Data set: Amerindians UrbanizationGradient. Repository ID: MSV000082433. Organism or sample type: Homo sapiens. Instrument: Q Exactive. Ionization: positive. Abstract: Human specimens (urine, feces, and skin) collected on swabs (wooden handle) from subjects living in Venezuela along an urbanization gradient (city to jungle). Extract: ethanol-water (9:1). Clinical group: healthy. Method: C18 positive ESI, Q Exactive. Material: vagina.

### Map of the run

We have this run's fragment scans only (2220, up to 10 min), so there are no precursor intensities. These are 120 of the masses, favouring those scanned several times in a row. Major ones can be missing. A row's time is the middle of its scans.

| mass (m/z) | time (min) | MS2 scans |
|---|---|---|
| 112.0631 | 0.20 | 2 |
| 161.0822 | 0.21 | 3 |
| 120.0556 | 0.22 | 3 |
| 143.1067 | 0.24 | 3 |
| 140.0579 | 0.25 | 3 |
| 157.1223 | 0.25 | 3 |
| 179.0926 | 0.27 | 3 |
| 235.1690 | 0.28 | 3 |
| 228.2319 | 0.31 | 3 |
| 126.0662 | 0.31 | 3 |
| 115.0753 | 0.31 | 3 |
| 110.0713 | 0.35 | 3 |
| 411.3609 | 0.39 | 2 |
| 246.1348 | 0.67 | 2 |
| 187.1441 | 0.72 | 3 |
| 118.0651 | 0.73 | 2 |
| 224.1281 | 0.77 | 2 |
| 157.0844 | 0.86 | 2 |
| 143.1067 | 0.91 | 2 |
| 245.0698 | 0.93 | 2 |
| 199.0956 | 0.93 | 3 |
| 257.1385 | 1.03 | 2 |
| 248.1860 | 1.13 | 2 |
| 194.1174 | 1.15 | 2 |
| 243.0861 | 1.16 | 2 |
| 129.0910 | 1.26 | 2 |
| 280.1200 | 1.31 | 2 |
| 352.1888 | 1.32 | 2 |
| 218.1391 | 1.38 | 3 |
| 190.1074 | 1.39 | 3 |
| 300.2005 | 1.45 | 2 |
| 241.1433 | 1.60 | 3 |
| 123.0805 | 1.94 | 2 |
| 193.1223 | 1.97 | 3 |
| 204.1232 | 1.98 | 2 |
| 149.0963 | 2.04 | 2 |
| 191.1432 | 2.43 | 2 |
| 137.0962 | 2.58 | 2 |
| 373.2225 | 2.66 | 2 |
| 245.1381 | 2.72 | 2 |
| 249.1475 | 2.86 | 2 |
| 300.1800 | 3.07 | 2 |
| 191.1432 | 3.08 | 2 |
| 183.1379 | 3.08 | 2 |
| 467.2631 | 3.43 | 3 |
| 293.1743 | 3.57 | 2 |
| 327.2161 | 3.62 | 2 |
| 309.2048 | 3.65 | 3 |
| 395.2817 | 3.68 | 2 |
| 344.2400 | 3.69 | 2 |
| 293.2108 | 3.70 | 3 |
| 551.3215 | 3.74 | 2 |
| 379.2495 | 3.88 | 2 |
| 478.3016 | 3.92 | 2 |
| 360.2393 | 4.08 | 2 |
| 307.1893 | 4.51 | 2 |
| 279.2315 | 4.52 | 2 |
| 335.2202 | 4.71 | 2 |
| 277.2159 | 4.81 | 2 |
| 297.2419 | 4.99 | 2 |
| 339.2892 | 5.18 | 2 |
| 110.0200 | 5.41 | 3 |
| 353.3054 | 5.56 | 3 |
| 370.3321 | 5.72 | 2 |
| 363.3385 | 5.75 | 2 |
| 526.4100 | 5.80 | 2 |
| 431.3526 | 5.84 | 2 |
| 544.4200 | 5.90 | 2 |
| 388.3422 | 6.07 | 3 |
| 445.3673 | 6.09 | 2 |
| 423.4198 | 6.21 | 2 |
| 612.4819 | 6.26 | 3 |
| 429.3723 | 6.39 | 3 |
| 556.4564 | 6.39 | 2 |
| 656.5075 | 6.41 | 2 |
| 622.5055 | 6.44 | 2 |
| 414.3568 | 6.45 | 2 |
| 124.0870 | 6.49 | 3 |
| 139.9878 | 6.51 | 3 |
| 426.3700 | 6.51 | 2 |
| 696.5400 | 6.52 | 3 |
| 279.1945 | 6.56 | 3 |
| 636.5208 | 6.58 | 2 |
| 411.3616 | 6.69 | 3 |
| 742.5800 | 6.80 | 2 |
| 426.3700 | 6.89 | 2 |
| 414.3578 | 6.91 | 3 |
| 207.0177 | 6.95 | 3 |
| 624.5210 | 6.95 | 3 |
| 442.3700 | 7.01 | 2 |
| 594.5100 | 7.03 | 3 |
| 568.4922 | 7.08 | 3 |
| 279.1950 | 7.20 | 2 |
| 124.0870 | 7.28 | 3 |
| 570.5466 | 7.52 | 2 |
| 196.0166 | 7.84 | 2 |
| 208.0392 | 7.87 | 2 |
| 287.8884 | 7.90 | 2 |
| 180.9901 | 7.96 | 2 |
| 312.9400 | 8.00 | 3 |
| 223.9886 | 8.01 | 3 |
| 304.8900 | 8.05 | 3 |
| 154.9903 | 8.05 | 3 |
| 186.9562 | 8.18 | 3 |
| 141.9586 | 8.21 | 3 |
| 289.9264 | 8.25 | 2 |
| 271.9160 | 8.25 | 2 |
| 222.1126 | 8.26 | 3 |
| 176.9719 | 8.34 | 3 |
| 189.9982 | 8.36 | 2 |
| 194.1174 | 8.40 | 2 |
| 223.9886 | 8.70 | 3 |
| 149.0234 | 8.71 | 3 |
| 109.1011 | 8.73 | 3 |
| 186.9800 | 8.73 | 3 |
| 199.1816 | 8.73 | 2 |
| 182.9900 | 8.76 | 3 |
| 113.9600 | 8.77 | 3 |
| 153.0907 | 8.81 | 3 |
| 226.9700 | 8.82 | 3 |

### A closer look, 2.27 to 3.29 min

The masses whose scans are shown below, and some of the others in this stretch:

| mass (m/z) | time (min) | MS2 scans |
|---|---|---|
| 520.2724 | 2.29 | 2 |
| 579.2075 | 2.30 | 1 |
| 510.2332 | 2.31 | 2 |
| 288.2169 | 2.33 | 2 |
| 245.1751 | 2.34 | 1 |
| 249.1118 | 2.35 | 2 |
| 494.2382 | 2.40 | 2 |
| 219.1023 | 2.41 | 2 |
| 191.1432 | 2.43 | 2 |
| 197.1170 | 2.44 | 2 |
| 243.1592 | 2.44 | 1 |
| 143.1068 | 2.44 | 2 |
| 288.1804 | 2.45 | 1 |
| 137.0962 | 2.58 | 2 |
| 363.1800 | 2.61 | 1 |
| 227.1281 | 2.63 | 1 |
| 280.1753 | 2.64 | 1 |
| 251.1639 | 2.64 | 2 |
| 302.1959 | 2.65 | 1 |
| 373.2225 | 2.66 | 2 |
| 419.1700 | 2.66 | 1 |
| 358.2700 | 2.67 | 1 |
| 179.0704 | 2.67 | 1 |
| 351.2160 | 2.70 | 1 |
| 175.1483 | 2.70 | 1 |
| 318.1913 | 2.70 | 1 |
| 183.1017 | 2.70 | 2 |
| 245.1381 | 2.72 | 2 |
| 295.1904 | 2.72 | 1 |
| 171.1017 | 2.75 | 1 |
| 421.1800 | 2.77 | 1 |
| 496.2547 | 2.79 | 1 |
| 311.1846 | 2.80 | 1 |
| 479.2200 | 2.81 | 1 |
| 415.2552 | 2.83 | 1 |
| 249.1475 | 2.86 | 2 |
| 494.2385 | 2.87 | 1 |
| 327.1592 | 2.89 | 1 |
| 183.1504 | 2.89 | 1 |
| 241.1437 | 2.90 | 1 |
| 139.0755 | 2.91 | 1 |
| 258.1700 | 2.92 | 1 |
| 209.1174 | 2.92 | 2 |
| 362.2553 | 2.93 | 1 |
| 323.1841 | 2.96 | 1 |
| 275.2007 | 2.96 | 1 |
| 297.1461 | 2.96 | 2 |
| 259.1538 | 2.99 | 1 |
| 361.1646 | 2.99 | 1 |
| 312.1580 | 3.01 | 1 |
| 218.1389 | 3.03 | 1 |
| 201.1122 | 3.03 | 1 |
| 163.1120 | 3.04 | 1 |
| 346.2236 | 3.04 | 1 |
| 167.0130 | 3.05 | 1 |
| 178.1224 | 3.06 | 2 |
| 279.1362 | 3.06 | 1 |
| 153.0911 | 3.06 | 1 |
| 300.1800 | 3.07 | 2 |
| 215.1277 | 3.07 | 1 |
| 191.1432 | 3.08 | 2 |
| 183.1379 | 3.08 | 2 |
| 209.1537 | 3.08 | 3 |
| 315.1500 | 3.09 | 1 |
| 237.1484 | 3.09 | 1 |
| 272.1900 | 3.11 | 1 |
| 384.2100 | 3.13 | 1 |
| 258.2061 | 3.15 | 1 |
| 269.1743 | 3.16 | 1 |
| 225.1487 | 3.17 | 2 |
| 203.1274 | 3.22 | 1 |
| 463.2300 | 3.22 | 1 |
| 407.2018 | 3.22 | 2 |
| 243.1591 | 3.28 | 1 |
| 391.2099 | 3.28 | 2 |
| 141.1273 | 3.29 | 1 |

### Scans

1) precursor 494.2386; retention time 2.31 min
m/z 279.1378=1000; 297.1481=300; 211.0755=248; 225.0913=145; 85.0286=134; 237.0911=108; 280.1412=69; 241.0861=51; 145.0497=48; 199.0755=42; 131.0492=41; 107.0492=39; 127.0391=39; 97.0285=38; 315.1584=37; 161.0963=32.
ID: C25H36NO9+; most likely C25H32O9 as [M+NH4]+. No structure assigned. Much of the strong signal is not assigned to this ion.

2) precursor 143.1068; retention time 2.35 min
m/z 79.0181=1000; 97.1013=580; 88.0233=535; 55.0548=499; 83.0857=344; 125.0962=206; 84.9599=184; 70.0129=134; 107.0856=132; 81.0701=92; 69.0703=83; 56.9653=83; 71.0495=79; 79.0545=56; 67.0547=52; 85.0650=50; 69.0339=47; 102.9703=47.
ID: C8H15O2+; most likely C8H14O2 as [M+H]+. No structure assigned. Much of the strong signal is not assigned to this ion.

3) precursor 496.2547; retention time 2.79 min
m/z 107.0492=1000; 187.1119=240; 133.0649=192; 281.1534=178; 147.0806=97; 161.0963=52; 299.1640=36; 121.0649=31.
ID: [M+NH4]+ of C25H34O9; a weak lead is OCC1OC(OC(CCc2ccc(O)cc2)CC(O)CCc2ccc(O)cc2)C(O)C(O)C1O or something close to it.
Peaks:
  107.0492 C7H7O+
  133.0649 C9H9O+
  147.0806 C10H11O+
  161.0963 C11H13O+
  187.1119 C13H15O+

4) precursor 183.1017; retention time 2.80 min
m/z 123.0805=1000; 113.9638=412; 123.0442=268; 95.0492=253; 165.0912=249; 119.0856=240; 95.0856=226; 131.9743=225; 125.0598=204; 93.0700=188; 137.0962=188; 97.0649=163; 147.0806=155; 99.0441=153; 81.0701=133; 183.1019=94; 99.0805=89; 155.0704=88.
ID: C10H15O3+; most likely C10H14O3 as [M+H]+. No structure assigned.
Peaks:
  81.0701 C6H9+
  93.0700 C7H9+ (C3H6O3 lost)
  95.0492 C6H7O+ (C4H8O2 lost)
  95.0856 C7H11+ (C3H4O3 lost)
  97.0649 C6H9O+ (C4H6O2 lost)
  99.0441 C5H7O2+ (C5H8O lost)
  99.0805 C6H11O+ (C4H4O2 lost)
  119.0856 C9H11+ (CH2O2 + H2O lost)
  123.0442 C7H7O2+ (C3H8O lost)
  125.0598 C7H9O2+ (C3H6O lost)
  137.0962 C9H13O+ (CH2O2 lost)
  147.0806 C10H11O+ (2 H2O lost)
  155.0704 C8H11O3+ (C2H4 lost)
  165.0912 C10H13O2+ (H2O lost)
  183.1019 C10H15O3+ (precursor)

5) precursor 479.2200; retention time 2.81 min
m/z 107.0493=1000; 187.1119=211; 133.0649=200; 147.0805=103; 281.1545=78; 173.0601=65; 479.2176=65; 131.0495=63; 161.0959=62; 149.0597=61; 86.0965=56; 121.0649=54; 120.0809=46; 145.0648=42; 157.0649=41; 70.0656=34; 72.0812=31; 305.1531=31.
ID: Low-mass fragments fit 121.0649 C8H9O+, 107.0493 C7H7O+, 86.0965 C5H12N+.

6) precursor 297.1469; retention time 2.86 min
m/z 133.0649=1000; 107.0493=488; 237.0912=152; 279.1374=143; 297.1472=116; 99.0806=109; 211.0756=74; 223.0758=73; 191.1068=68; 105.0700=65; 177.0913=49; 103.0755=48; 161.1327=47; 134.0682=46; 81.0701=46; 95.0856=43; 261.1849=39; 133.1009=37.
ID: The ion is C19H21O3+.
Peaks:
  81.0701 C6H9+
  95.0856 C7H11+
  99.0806 C6H11O+
  103.0755 C5H11O2+
  105.0700 C8H9+
  107.0493 C7H7O+
  133.0649 C9H9O+
  161.1327 C12H17+
  177.0913 C11H13O2+
  191.1068 C12H15O2+
  211.0756 C14H11O2+ (C5H10O lost)
  223.0758 C15H11O2+ (C4H10O lost)
  237.0912 C16H13O2+ (C3H8O lost)
  279.1374 C19H19O2+ (H2O lost)
  297.1472 C19H21O3+ (precursor)

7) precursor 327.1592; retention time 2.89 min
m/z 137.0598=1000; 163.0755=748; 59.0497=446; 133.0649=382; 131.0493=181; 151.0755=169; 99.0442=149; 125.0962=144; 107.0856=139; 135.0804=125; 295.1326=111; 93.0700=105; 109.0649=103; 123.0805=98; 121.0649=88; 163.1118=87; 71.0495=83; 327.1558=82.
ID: The ion is C20H23O4+.
Peaks:
  59.0497 C3H7O+
  71.0495 C4H7O+
  93.0700 C7H9+
  99.0442 C5H7O2+
  107.0856 C8H11+
  109.0649 C7H9O+
  121.0649 C8H9O+
  131.0493 C9H7O+
  133.0649 C9H9O+
  135.0804 C9H11O+
  137.0598 C8H9O2+
  151.0755 C9H11O2+
  163.0755 C10H11O2+
  163.1118 C11H15O+
  295.1326 C19H19O3+ (CH4O lost)
  327.1558 C20H23O4+ (precursor)

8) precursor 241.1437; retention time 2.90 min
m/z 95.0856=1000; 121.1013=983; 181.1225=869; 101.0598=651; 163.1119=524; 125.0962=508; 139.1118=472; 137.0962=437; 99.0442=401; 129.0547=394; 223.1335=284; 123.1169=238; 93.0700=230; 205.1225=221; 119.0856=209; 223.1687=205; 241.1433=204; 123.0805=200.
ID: The ion is C13H21O4+.
Peaks:
  93.0700 C7H9+
  95.0856 C7H11+
  99.0442 C5H7O2+
  101.0598 C5H9O2+
  119.0856 C9H11+
  123.1169 C9H15+
  129.0547 C6H9O3+
  137.0962 C9H13O+
  139.1118 C9H15O+
  163.1119 C11H15O+ (C2H6O3 lost)
  181.1225 C11H17O2+ (C2H4O2 lost)
  205.1225 C13H17O2+ (2 H2O lost)
  223.1335 C13H19O3+ (H2O lost)
  241.1433 C13H21O4+ (precursor)

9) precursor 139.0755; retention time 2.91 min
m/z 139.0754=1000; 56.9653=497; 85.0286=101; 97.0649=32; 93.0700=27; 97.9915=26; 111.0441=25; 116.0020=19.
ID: The ion is C8H11O2+.

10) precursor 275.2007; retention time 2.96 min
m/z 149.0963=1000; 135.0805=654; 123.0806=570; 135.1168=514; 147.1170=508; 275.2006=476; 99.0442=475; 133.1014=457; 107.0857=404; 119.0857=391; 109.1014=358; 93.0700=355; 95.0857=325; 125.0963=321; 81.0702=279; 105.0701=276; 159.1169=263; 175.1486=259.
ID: The ion is C18H27O2+.
Peaks:
  81.0702 C6H9+
  93.0700 C7H9+
  95.0857 C7H11+
  99.0442 C5H7O2+
  105.0701 C8H9+
  107.0857 C8H11+
  109.1014 C8H13+
  119.0857 C9H11+
  135.0805 C9H11O+
  135.1168 C10H15+
  147.1170 C11H15+
  149.0963 C10H13O+
  159.1169 C12H15+
  175.1486 C13H19+
  275.2006 C18H27O2+ (precursor)

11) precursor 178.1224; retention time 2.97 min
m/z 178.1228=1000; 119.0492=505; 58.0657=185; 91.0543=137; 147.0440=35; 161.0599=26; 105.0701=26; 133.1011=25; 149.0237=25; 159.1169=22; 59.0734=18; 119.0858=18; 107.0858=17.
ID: The ion is C11H16NO+.
Chance of each structure for C11H16NO [M]+:
  (2-formylphenyl)methyl-trimethylazanium, C[N+](C)(C)Cc1ccccc1C=O 0.16
  trimethyl(phenacyl)azanium, C[N+](C)(C)CC(=O)c1ccccc1 0.09
  (3-formylphenyl)methyl-trimethylazanium, C[N+](C)(C)Cc1cccc(C=O)c1 0.06
  not listed 0.69
Peaks:
  58.0657 C3H8N+
  91.0543 C7H7+ (C4H9NO lost)
  105.0701 C8H9+ (C3H7NO lost)
  119.0492 C8H7O+ (C3H9N lost)
  178.1228 C11H16NO+ (precursor)

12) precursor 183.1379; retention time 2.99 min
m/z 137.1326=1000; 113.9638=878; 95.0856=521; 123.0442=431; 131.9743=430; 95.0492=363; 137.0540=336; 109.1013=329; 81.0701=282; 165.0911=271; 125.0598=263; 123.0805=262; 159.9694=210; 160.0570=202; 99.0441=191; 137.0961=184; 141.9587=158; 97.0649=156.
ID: C11H19O2+; most likely C11H18O2 as [M+H]+. No structure assigned.
Peaks:
  81.0701 C6H9+
  95.0492 C6H7O+ (C5H12O lost)
  95.0856 C7H11+ (C4H8O2 lost)
  97.0649 C6H9O+ (C5H10O lost)
  99.0441 C5H7O2+ (C6H12 lost)
  109.1013 C8H13+ (C3H6O2 lost)
  125.0598 C7H9O2+ (C4H10 lost)
  137.0961 C9H13O+ (C2H6O lost)
  137.1326 C10H17+ (CH2O2 lost)

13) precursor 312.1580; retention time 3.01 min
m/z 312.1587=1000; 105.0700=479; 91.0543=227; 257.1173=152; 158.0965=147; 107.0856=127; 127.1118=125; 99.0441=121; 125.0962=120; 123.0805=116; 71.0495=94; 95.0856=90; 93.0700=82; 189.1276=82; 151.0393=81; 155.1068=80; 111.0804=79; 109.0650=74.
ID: Low-mass fragments fit 158.0965 C11H12N+, 155.1068 C9H15O2+, 127.1118 C8H15O+, 109.0650 C7H9O+, 107.0856 C8H11+, 105.0700 C8H9+, 99.0441 C5H7O2+, 95.0856 C7H11+, 93.0700 C7H9+, 91.0543 C7H7+, 71.0495 C4H7O+.

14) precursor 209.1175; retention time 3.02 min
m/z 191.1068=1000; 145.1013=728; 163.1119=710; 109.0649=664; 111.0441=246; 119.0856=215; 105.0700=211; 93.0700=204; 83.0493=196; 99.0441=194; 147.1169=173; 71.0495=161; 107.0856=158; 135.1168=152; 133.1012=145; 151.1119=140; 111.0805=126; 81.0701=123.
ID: The ion is C12H17O3+.
Peaks:
  71.0495 C4H7O+
  81.0701 C6H9+
  83.0493 C5H7O+
  93.0700 C7H9+
  99.0441 C5H7O2+
  105.0700 C8H9+
  107.0856 C8H11+
  109.0649 C7H9O+
  111.0441 C6H7O2+ (C6H10O lost)
  111.0805 C7H11O+ (C5H6O2 lost)
  119.0856 C9H11+ (C3H6O3 lost)
  135.1168 C10H15+ (C2H2O3 lost)
  145.1013 C11H13+ (CH2O2 + H2O lost)
  147.1169 C11H15+ (CH2O3 lost)
  151.1119 C10H15O+ (C2H2O2 lost)
  163.1119 C11H15O+ (CH2O2 lost)
  191.1068 C12H15O2+ (H2O lost)

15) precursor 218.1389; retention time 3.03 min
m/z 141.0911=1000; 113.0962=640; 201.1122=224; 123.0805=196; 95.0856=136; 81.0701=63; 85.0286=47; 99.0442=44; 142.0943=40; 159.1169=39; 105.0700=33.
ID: The ion is C10H20NO4+.
Peaks:
  81.0701 C6H9+
  85.0286 C4H5O2+
  95.0856 C7H11+
  99.0442 C5H7O2+
  113.0962 C7H13O+
  141.0911 C8H13O2+ (C2H7NO2 lost)
  201.1122 C10H17O4+ (NH3 lost)

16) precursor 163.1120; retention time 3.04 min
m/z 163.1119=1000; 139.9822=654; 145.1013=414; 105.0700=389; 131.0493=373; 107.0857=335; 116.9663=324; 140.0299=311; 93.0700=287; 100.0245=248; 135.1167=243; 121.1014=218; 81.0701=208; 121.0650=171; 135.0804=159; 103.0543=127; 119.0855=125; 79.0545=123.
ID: The ion is C11H15O+.
Peaks:
  79.0545 C6H7+ (C5H8O lost)
  81.0701 C6H9+ (C5H6O lost)
  93.0700 C7H9+ (C4H6O lost)
  103.0543 C8H7+ (C3H8O lost)
  105.0700 C8H9+ (C3H6O lost)
  107.0857 C8H11+ (C3H4O lost)
  119.0855 C9H11+ (C2H4O lost)
  121.0650 C8H9O+ (C3H6 lost)
  135.0804 C9H11O+ (C2H4 lost)
  135.1167 C10H15+ (CO lost)
  145.1013 C11H13+ (H2O lost)
  163.1119 C11H15O+ (precursor)

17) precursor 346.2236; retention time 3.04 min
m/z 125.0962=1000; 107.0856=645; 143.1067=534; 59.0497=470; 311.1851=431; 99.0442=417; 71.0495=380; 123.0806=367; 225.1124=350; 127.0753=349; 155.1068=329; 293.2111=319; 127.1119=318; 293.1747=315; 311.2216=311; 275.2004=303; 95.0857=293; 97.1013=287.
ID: C17H32NO6+; most likely C17H28O6 as [M+NH4]+. No structure assigned.
Peaks:
  59.0497 C3H7O+
  71.0495 C4H7O+
  95.0857 C7H11+
  97.1013 C7H13+
  99.0442 C5H7O2+
  107.0856 C8H11+
  127.0753 C7H11O2+
  127.1119 C8H15O+
  143.1067 C8H15O2+
  155.1068 C9H15O2+
  293.1747 C17H25O4+ (2 H2O + NH3 lost)
  311.1851 C17H27O5+ (H2O + NH3 lost)

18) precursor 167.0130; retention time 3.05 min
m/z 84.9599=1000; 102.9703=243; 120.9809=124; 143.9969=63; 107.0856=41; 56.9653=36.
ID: Reads as inorganic or metal-containing ion.

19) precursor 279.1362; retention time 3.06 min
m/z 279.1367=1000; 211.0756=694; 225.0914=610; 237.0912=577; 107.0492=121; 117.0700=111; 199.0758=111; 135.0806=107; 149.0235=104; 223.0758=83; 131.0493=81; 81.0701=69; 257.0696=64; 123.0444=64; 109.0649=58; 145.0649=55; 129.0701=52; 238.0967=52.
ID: C19H19O2+; most likely C19H18O2 as [M+H]+. No structure assigned.
Chance of each structure:
  Oc1ccc2cc1Oc1ccc(cc1)CCC=CC=CC2 as [M+H]+ 0.25
  Oc1ccc2cc1Oc1ccc(cc1)CCC=CC(O)CC2 as [M+H-H2O]+ 0.04
  not listed 0.71
Peaks:
  81.0701 C6H9+
  107.0492 C7H7O+
  109.0649 C7H9O+
  117.0700 C9H9+
  123.0444 C7H7O2+
  129.0701 C10H9+
  131.0493 C9H7O+
  135.0806 C9H11O+
  145.0649 C10H9O+
  199.0758 C13H11O2+ (C6H8 lost)
  211.0756 C14H11O2+ (C5H8 lost)
  223.0758 C15H11O2+ (C4H8 lost)
  225.0914 C15H13O2+ (C4H6 lost)
  237.0912 C16H13O2+ (C3H6 lost)
  279.1367 C19H19O2+ (precursor)

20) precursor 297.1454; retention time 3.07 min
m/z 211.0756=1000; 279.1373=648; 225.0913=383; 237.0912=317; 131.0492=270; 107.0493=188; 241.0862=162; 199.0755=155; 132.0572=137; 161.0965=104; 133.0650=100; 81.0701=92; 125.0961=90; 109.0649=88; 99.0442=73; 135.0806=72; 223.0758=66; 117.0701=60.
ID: Low-mass fragments fit 135.0806 C9H11O+, 117.0701 C9H9+, 109.0649 C7H9O+, 107.0493 C7H7O+, 99.0442 C5H7O2+, 81.0701 C6H9+. Ranked ion formulas (unconfirmed): C17H22NaO3+ 0.09.

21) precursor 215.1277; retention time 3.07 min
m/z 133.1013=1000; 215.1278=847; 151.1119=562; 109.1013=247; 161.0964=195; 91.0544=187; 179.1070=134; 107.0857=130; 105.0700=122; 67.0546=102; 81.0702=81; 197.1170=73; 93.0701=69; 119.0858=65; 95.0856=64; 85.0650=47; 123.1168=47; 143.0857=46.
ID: A weak lead: FA 11:2;O2, C11H18O4, [M+H]+.
Peaks:
  67.0546 C5H7+
  81.0702 C6H9+
  85.0650 C5H9O+
  91.0544 C7H7+
  93.0701 C7H9+
  95.0856 C7H11+
  105.0700 C8H9+
  107.0857 C8H11+
  109.1013 C8H13+
  119.0858 C9H11+
  123.1168 C9H15+ (C2H4O4 lost)
  143.0857 C11H11+
  151.1119 C10H15O+ (CH2O2 + H2O lost)
  161.0964 C11H13O+ (3 H2O lost)
  179.1070 C11H15O2+ (2 H2O lost)
  197.1170 C11H17O3+ (H2O lost)
  215.1278 C11H19O4+ (precursor)

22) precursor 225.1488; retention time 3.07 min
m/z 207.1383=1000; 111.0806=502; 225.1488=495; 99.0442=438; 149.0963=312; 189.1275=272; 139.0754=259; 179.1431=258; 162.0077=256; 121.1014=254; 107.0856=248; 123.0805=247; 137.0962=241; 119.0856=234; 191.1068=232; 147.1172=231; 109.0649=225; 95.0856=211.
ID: The ion is C13H21O3+.
Peaks:
  95.0856 C7H11+
  99.0442 C5H7O2+
  107.0856 C8H11+
  109.0649 C7H9O+
  111.0806 C7H11O+
  119.0856 C9H11+
  137.0962 C9H13O+ (C4H8O2 lost)
  139.0754 C8H11O2+ (C5H10O lost)
  147.1172 C11H15+ (C2H6O3 lost)
  149.0963 C10H13O+ (C3H8O2 lost)
  179.1431 C12H19O+ (CH2O2 lost)
  189.1275 C13H17O+ (2 H2O lost)
  191.1068 C12H15O2+
  207.1383 C13H19O2+ (H2O lost)
  225.1488 C13H21O3+ (precursor)

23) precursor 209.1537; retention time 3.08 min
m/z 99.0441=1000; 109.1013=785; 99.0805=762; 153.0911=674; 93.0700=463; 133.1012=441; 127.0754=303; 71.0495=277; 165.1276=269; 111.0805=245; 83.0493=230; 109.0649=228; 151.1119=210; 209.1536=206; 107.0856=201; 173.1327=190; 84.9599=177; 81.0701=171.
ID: The ion is C13H21O2+.
Peaks:
  71.0495 C4H7O+
  81.0701 C6H9+
  83.0493 C5H7O+
  93.0700 C7H9+
  99.0441 C5H7O2+
  99.0805 C6H11O+
  107.0856 C8H11+
  109.0649 C7H9O+
  109.1013 C8H13+
  111.0805 C7H11O+ (C6H10O lost)
  127.0754 C7H11O2+ (C6H10 lost)
  151.1119 C10H15O+ (C3H6O lost)
  153.0911 C9H13O2+ (C4H8 lost)
  165.1276 C11H17O+ (C2H4O lost)
  173.1327 C13H17+ (2 H2O lost)
  209.1536 C13H21O2+ (precursor)

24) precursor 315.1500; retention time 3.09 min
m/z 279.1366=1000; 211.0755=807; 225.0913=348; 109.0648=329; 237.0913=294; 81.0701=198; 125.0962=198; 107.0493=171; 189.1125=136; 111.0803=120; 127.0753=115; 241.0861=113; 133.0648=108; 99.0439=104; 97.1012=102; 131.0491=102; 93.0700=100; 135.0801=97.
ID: Low-mass fragments fit 109.0648 C7H9O+, 107.0493 C7H7O+, 97.1012 C7H13+, 93.0700 C7H9+, 81.0701 C6H9+.

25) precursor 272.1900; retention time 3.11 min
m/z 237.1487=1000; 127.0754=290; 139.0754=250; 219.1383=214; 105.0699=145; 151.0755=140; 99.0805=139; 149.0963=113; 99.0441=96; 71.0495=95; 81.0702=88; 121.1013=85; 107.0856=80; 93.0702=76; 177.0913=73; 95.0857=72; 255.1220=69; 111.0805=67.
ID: Low-mass fragments fit 107.0856 C8H11+, 95.0857 C7H11+, 93.0702 C7H9+, 81.0702 C6H9+, 71.0495 C4H7O+.

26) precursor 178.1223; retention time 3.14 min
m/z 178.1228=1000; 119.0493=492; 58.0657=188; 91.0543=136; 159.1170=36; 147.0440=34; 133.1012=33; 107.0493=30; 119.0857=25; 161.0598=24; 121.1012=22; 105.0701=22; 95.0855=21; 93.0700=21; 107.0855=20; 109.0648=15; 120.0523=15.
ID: The ion is C11H16NO+.
Chance of each structure for C11H16NO [M]+:
  (2-formylphenyl)methyl-trimethylazanium, C[N+](C)(C)Cc1ccccc1C=O 0.16
  trimethyl(phenacyl)azanium, C[N+](C)(C)CC(=O)c1ccccc1 0.09
  (3-formylphenyl)methyl-trimethylazanium, C[N+](C)(C)Cc1cccc(C=O)c1 0.06
  not listed 0.69
Peaks:
  58.0657 C3H8N+
  91.0543 C7H7+ (C4H9NO lost)
  93.0700 C7H9+ (C4H7NO lost)
  95.0855 C7H11+ (C4H5NO lost)
  105.0701 C8H9+ (C3H7NO lost)
  107.0493 C7H7O+ (C4H9N lost)
  107.0855 C8H11+ (C3H5NO lost)
  119.0493 C8H7O+ (C3H9N lost)
  119.0857 C9H11+ (C2H5NO lost)
  178.1228 C11H16NO+ (precursor)

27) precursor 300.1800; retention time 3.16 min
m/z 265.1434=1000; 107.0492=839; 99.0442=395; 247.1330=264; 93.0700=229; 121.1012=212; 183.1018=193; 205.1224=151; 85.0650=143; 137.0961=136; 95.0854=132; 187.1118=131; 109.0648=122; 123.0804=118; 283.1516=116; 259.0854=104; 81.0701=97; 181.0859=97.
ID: C15H26NO5+; most likely C15H22O5 as [M+NH4]+. No structure assigned.
Peaks:
  81.0701 C6H9+
  85.0650 C5H9O+
  93.0700 C7H9+
  95.0854 C7H11+
  99.0442 C5H7O2+
  107.0492 C7H7O+
  109.0648 C7H9O+
  137.0961 C9H13O+
  181.0859 C10H13O3+
  183.1018 C10H15O3+
  187.1118 C13H15O+
  205.1224 C13H17O2+
  247.1330 C15H19O3+ (2 H2O + NH3 lost)
  265.1434 C15H21O4+ (H2O + NH3 lost)

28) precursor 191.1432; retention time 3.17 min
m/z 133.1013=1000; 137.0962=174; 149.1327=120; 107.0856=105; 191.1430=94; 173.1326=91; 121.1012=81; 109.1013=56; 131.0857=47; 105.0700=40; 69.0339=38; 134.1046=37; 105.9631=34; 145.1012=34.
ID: The ion is C13H19O+.
Chance of each structure:
  CC1=CC(=O)CC(C)(C)C1C=CC(C)O as [M+H-H2O]+ 0.05
  4-(2,6,6-Trimethylcyclohexa-1,3-dienyl)but-3-en-2-one, CC(=O)C=CC1=C(C)C=CCC1(C)C as [M+H]+ 0.05
  CC(=O)C=CC1C(C)=CCC(O)C1(C)C as [M+H-H2O]+ 0.04
  Megastigmatrienone, C=CC=CC1C(C)=CC(=O)CC1(C)C as [M+H]+ 0.03
  not listed 0.83
Peaks:
  107.0856 C8H11+ (C5H8O lost)
  109.1013 C8H13+ (C5H6O lost)
  131.0857 C10H11+ (C3H8O lost)
  137.0962 C9H13O+ (C4H6 lost)
  149.1327 C11H17+ (C2H2O lost)
  173.1326 C13H17+ (H2O lost)
  191.1430 C13H19O+ (precursor)

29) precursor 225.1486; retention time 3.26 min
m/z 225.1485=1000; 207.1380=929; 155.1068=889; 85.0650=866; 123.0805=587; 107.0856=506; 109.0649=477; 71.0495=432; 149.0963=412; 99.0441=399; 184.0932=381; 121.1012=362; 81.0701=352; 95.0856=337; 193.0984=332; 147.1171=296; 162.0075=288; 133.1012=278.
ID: The ion is C13H21O3+.
Peaks:
  71.0495 C4H7O+
  81.0701 C6H9+
  85.0650 C5H9O+
  95.0856 C7H11+
  99.0441 C5H7O2+
  107.0856 C8H11+
  109.0649 C7H9O+
  147.1171 C11H15+ (C2H6O3 lost)
  149.0963 C10H13O+ (C3H8O2 lost)
  155.1068 C9H15O2+ (C4H6O lost)
  207.1380 C13H19O2+ (H2O lost)
  225.1485 C13H21O3+ (precursor)

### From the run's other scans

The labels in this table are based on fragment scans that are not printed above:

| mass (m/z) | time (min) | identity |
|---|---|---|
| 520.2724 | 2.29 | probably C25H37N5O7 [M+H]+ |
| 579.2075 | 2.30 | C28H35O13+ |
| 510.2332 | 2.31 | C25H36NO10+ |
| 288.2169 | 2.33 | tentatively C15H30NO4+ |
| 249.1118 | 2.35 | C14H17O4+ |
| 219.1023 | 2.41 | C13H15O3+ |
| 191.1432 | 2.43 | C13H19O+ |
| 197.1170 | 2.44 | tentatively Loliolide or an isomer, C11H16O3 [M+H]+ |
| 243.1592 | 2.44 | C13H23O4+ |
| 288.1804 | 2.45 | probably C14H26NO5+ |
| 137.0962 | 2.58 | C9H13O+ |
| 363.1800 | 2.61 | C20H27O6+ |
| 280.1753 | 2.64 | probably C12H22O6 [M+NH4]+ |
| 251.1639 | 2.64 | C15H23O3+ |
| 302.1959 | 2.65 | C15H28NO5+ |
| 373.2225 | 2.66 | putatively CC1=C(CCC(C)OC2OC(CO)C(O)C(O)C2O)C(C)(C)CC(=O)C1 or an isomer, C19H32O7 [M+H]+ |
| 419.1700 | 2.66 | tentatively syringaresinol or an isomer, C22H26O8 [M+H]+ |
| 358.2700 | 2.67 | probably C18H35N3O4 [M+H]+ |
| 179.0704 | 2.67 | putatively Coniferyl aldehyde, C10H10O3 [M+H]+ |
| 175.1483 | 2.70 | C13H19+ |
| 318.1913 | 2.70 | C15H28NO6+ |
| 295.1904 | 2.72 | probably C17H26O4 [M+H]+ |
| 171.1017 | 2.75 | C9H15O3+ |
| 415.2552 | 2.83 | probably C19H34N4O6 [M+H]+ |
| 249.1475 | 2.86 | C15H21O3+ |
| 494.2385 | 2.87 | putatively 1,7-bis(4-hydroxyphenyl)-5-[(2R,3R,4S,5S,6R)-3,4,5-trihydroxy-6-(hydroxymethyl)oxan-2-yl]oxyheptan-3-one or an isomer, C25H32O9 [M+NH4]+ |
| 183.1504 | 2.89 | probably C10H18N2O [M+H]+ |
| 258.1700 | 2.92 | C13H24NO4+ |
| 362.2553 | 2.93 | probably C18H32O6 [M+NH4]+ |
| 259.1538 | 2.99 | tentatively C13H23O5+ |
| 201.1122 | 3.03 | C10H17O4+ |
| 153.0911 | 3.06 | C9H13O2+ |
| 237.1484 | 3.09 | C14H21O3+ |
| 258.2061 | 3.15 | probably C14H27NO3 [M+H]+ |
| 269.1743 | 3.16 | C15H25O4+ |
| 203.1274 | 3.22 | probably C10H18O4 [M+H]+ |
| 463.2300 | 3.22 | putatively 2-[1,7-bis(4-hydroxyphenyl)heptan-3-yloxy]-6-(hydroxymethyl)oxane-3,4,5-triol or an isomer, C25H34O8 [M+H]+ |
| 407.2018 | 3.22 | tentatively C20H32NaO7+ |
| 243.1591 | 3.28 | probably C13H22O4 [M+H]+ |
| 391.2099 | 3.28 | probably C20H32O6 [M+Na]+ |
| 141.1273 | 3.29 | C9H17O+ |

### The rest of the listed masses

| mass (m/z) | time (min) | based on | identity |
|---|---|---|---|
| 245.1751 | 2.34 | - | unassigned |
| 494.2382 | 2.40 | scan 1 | probably C25H32O9 [M+NH4]+ (the spectrum may be mixed) |
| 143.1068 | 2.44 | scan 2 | probably C8H14O2 [M+H]+ (the spectrum may be mixed) |
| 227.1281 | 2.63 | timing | probably [M+H-2H2O]+ of the molecule that gives 280.1753 (C12H22O6) |
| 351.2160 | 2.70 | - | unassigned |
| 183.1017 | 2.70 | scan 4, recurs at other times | probably C10H14O3 [M+H]+ (perhaps background, or a peak's tail) |
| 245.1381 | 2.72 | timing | probably [M+H-H2O]+ of the molecule that gives 280.1753 (C12H22O6) |
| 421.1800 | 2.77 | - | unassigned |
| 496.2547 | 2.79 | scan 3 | tentatively OCC1OC(OC(CCc2ccc(O)cc2)CC(O)CCc2ccc(O)cc2)C(O)C(O)C1O or an isomer, C25H34O9 [M+NH4]+ |
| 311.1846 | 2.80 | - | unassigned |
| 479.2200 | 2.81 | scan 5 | unassigned |
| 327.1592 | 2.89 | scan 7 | C20H23O4+ |
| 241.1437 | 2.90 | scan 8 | C13H21O4+ |
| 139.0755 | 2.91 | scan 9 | probably C8H11O2+ |
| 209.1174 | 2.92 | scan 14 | C12H17O3+ |
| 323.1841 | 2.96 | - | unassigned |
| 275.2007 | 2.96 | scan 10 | C18H27O2+ |
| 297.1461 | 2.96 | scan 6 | C19H21O3+ |
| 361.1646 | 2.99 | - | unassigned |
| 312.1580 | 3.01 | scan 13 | unassigned |
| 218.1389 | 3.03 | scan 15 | C10H20NO4+ |
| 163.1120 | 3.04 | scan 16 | C11H15O+ |
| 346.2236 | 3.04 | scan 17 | probably C17H28O6 [M+NH4]+ |
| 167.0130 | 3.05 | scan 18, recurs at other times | probably an inorganic or metal-containing ion (perhaps background, or a peak's tail) |
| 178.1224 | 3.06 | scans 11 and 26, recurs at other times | C11H16NO+ (perhaps background, or a peak's tail) |
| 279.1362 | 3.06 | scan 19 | probably C19H18O2 [M+H]+ |
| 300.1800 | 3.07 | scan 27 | probably C15H22O5 [M+NH4]+ |
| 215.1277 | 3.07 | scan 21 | tentatively FA 11:2;O2, C11H18O4 [M+H]+ |
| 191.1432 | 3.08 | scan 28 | C13H19O+ |
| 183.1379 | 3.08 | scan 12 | probably C11H18O2 [M+H]+ |
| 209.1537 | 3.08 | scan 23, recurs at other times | C13H21O2+ (perhaps background, or a peak's tail) |
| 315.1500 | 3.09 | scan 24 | unassigned |
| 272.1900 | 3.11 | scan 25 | unassigned |
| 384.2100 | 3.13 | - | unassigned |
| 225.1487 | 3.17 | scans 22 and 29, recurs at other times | C13H21O3+ (perhaps background, or a peak's tail) |

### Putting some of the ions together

- At 2.64 min, 3 masses probably come from one molecule, C12H22O6: 280.1753 [M+NH4]+, 245.1381 [M+H-H2O]+ and 227.1281 [M+H-2H2O]+.